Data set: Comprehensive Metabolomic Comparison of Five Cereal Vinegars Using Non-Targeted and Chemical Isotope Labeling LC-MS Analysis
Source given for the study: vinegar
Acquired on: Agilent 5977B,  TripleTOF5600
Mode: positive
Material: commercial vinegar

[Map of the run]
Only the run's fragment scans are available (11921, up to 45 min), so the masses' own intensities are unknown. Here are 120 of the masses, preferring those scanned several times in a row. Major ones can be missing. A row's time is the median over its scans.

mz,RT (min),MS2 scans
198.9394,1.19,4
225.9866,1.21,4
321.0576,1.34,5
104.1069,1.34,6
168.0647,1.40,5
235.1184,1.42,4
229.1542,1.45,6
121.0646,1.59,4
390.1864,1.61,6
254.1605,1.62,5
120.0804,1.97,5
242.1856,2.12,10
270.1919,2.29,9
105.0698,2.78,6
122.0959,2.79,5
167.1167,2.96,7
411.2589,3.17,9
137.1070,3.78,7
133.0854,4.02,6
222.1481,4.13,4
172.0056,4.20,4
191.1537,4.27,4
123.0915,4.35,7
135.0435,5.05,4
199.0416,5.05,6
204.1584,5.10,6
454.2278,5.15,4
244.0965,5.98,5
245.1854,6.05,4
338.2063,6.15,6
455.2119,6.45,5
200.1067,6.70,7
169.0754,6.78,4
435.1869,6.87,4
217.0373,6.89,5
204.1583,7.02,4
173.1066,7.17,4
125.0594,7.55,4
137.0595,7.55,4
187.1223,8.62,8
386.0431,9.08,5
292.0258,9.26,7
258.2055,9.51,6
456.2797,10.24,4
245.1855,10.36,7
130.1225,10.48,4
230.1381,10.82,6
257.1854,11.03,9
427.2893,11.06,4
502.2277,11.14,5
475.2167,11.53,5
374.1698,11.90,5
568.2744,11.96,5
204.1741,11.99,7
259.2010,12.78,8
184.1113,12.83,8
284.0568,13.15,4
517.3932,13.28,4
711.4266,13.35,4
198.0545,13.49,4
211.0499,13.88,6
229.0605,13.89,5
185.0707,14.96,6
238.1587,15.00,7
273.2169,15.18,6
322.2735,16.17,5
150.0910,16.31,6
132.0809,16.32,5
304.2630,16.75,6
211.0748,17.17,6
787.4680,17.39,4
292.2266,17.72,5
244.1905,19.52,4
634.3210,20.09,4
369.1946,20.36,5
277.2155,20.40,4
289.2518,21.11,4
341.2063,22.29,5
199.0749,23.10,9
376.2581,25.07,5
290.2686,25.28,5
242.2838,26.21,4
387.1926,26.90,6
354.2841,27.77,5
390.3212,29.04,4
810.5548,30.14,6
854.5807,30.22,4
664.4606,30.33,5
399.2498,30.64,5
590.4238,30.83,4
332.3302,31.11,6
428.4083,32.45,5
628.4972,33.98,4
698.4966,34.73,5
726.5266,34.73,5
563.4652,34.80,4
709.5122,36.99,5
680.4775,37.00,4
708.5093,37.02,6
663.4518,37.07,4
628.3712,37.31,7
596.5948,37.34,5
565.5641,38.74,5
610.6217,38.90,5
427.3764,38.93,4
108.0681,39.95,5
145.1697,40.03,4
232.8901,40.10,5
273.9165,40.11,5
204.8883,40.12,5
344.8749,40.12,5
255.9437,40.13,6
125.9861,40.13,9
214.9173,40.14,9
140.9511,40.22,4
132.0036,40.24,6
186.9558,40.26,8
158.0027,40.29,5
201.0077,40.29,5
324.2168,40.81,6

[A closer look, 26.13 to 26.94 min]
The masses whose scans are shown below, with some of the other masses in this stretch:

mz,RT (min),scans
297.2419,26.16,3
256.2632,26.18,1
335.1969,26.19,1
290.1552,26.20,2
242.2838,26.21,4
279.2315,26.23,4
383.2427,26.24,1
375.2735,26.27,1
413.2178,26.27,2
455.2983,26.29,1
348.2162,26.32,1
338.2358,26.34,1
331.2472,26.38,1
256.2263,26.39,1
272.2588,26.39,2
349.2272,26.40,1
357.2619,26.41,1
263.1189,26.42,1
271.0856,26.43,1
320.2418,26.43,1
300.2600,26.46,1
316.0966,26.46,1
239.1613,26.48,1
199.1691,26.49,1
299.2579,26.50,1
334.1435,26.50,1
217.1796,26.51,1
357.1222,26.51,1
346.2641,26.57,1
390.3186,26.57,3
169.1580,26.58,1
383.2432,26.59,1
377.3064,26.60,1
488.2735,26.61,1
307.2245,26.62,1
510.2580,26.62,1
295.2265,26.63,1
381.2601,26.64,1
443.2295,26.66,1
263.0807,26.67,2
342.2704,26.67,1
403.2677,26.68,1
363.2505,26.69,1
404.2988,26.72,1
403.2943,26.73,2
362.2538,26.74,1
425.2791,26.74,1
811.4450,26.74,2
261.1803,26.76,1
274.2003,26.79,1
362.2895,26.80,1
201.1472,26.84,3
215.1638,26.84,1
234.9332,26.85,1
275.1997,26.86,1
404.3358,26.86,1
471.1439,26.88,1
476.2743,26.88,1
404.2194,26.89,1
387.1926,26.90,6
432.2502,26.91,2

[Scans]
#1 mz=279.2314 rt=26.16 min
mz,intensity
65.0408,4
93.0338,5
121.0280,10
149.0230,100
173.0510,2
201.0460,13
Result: Best ion formula, uncertain: C18H31O2+. Possibly formed in the source. Much of the strong signal is not assigned to this ion.

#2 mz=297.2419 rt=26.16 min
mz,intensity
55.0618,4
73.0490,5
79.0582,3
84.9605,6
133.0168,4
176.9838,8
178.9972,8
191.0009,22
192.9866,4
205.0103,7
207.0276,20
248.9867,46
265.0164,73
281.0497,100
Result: Reads as siloxane background ion. Estimated probability 0.95.

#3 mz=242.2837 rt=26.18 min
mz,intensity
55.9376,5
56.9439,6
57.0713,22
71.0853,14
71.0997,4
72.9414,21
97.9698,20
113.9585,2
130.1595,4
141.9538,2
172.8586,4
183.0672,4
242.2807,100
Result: Low-mass fragments fit 130.1595 C8H20N+, 71.0853 C5H11+.

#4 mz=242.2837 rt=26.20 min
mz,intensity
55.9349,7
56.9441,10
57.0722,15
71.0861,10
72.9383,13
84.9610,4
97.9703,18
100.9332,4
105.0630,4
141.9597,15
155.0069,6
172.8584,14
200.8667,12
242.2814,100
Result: Low-mass fragments fit 71.0861 C5H11+.

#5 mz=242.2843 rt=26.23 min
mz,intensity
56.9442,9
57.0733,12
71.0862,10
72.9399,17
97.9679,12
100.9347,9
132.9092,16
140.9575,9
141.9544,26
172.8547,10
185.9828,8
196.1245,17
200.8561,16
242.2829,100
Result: Composition C16H36N+; not identified further. This scan alone may not settle the call. Much of the strong signal is not assigned to this ion.

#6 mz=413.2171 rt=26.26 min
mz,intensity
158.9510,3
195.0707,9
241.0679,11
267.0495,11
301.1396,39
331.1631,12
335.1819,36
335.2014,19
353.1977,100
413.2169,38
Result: Best ion formula, uncertain: C22H29N4O4+. Estimated probability 0.65.
Peak assignments:
  331.1631: C18H23N2O4+ (C4H6N2 lost)
  335.1819: C17H25N3O4+•
  335.2014: C21H25N3O+•
  353.1977: C20H25N4O2+ (C2H4O2 lost)
  413.2169: C22H29N4O4+ (precursor)

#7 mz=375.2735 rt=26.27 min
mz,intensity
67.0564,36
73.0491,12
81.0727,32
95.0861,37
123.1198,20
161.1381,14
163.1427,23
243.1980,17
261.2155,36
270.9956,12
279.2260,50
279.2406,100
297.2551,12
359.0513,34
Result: Low-mass fragments fit 95.0861 C7H11+.

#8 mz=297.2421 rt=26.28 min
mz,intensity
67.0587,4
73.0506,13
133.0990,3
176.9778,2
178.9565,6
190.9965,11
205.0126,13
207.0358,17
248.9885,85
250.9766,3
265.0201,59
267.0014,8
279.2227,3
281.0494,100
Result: Reads as siloxane background ion. Estimated probability 0.95.

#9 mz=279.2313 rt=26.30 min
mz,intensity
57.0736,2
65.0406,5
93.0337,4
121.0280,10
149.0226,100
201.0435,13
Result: Best ion formula, uncertain: C18H31O2+. This spectrum alone may not be enough to confirm it. Much of the strong signal is not assigned to this ion.

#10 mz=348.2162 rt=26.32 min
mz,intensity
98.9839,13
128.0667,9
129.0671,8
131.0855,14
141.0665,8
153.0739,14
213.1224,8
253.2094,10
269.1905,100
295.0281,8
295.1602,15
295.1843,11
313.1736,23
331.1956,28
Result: Composition C20H30NO4+; not identified further. Much of the strong signal is not assigned to this ion.

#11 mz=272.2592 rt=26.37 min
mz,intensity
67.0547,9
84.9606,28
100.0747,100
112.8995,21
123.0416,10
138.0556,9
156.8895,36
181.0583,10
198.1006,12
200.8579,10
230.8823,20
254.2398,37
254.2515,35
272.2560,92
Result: Low-mass fragments fit 67.0547 C5H7+.

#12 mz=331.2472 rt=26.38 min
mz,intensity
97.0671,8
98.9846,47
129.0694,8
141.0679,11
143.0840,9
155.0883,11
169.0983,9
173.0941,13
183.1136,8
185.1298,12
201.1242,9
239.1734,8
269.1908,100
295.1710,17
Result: Low-mass fragments fit 129.0694 C10H9+.

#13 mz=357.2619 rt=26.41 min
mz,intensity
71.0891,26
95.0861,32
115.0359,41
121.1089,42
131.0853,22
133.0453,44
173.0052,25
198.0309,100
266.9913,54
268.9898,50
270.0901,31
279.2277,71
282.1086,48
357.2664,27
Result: Low-mass fragments fit 131.0853 C10H11+, 95.0861 C7H11+.

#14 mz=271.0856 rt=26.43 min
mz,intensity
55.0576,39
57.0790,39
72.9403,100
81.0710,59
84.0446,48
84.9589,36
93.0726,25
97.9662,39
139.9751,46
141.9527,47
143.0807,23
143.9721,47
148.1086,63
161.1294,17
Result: Low-mass fragments fit 84.0446 C4H6NO+, 81.0710 C6H9+. Commonly read as 84.0446 (glutamate or glutamine fragment), though other structures fit.

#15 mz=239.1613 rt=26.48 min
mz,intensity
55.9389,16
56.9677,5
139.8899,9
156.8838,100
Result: Best ion formula, uncertain: C12H24NaO3+. This ion alone may not settle the call. Much of the strong signal is not assigned to this ion.

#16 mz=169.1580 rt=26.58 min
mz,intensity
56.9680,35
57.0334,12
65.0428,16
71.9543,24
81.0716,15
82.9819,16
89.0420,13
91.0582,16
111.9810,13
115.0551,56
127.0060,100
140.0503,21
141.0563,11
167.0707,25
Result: Best ion formula, uncertain: C11H21O+. Much of the strong signal is not assigned to this ion.

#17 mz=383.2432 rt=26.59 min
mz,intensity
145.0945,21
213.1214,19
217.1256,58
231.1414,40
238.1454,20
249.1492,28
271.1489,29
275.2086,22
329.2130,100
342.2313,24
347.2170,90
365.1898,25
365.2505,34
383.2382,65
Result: Losses from the precursor: 3 H2O to 329.2130.

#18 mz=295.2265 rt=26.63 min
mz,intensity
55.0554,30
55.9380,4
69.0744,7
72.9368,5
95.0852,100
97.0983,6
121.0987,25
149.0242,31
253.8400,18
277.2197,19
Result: Composition C18H31O3+; not identified further.

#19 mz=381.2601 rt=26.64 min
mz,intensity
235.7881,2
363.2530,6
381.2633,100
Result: Composition C20H38NaO5+; not identified further. This ion alone may not settle the call. Estimated probability 0.94.
Peak assignments:
  363.2530: C20H36NaO4+ (H2O lost)
  381.2633: C20H38NaO5+ (precursor)

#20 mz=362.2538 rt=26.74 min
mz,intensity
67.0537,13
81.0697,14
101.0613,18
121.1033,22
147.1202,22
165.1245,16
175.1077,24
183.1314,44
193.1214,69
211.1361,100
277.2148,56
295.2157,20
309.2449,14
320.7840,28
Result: Low-mass fragments fit 81.0697 C6H9+, 67.0537 C5H7+. Tentative formulas, best first: C18H36NO6+, score 0.10.

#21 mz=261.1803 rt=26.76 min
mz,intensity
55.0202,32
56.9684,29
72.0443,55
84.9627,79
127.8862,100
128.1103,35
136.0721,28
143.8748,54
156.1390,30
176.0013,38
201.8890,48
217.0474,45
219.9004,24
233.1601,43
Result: Best ion formula, uncertain: C12H25N2O4+. This spectrum alone may not be enough to confirm it. Much of the strong signal is not assigned to this ion.

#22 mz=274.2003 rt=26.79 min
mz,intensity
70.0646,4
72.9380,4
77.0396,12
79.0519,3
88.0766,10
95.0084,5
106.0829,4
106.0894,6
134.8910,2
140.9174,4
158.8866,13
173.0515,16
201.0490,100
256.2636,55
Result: Best ion formula, uncertain: C14H28NO4+. This spectrum alone may not be enough to confirm it.

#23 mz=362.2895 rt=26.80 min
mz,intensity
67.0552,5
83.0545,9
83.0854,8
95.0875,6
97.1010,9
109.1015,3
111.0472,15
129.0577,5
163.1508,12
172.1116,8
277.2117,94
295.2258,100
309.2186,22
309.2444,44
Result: Best ion formula, uncertain: C19H40NO5+. Estimated probability 0.77.
Peak assignments:
  67.0552: C5H7+
  83.0854: C6H11+
  97.1010: C7H13+
  172.1116: C12H14N+
  295.2258: C18H31O3+
  309.2444: C19H33O3+ (2 H2O + NH3 lost)

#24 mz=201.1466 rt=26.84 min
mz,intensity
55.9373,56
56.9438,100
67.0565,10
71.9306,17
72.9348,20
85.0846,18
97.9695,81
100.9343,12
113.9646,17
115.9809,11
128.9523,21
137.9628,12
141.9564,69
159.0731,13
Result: Reads as inorganic or metal-containing ion. Estimated probability 0.80.

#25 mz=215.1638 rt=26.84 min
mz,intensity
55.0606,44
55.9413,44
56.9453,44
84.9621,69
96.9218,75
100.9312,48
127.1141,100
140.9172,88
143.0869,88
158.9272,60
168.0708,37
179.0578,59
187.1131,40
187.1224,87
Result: Best ion formula, uncertain: C12H23O3+. This scan alone may not settle the call. Much of the strong signal is not assigned to this ion.

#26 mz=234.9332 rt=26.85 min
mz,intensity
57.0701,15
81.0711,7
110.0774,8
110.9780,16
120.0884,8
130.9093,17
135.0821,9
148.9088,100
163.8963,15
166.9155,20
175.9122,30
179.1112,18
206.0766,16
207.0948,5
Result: No confident match or formula.

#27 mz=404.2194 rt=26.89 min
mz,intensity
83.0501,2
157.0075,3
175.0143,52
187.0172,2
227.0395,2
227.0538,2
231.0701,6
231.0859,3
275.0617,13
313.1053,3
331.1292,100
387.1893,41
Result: Reads as metal adduct ion. Estimated probability 0.57.

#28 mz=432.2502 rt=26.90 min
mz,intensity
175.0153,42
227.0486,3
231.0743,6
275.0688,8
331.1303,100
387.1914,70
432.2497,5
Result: Tentative formulas, best first: C21H39NO6P+, score 0.27.

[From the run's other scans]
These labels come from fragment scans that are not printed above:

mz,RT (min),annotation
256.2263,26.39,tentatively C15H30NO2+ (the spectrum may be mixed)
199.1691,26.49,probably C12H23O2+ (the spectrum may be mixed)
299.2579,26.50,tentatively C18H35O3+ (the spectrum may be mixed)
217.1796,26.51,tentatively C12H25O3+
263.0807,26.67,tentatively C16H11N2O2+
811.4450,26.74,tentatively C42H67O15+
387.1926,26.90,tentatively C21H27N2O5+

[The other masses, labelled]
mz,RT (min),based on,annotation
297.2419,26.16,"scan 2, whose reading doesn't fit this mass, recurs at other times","unknown (perhaps background, or a peak's tail)"
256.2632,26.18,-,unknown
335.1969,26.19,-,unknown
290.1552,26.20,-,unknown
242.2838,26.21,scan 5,probably C16H36N+ (the spectrum may be mixed)
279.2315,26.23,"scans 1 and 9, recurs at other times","tentatively C18H31O2+ (the spectrum may be mixed) (perhaps background, or a peak's tail)"
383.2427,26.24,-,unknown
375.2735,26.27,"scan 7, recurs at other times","unknown (perhaps background, or a peak's tail)"
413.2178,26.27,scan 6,tentatively C22H29N4O4+
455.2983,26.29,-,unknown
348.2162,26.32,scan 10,probably C20H30NO4+ (the spectrum may be mixed)
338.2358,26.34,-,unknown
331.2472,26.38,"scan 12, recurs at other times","unknown (perhaps background, or a peak's tail)"
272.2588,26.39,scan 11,unknown
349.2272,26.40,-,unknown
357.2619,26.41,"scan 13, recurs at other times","unknown (perhaps background, or a peak's tail)"
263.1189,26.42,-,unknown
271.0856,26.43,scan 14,unknown
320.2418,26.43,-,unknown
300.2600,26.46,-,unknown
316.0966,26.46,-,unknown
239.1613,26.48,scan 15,tentatively C12H24NaO3+ (the spectrum may be mixed)
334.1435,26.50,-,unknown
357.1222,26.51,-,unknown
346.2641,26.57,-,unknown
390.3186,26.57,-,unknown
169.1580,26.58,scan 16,tentatively C11H21O+ (the spectrum may be mixed)
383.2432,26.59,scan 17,unknown
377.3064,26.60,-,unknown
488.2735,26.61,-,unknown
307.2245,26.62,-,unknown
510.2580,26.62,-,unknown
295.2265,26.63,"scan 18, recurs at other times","probably C18H31O3+ (perhaps background, or a peak's tail)"
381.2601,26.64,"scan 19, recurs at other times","probably C20H38NaO5+ (perhaps background, or a peak's tail)"
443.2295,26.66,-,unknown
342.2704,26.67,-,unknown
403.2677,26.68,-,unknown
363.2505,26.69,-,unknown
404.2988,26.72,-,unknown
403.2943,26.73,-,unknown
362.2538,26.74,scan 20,unknown
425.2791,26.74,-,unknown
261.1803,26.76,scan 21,tentatively C12H25N2O4+ (the spectrum may be mixed)
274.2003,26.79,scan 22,tentatively C14H28NO4+
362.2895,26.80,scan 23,tentatively C19H40NO5+
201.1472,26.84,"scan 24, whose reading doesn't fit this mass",unknown
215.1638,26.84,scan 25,tentatively C12H23O3+ (the spectrum may be mixed)
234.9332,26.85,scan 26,unknown
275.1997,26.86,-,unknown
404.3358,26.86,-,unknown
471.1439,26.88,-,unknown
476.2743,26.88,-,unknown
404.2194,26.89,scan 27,probably a metal adduct ion
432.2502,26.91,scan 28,unknown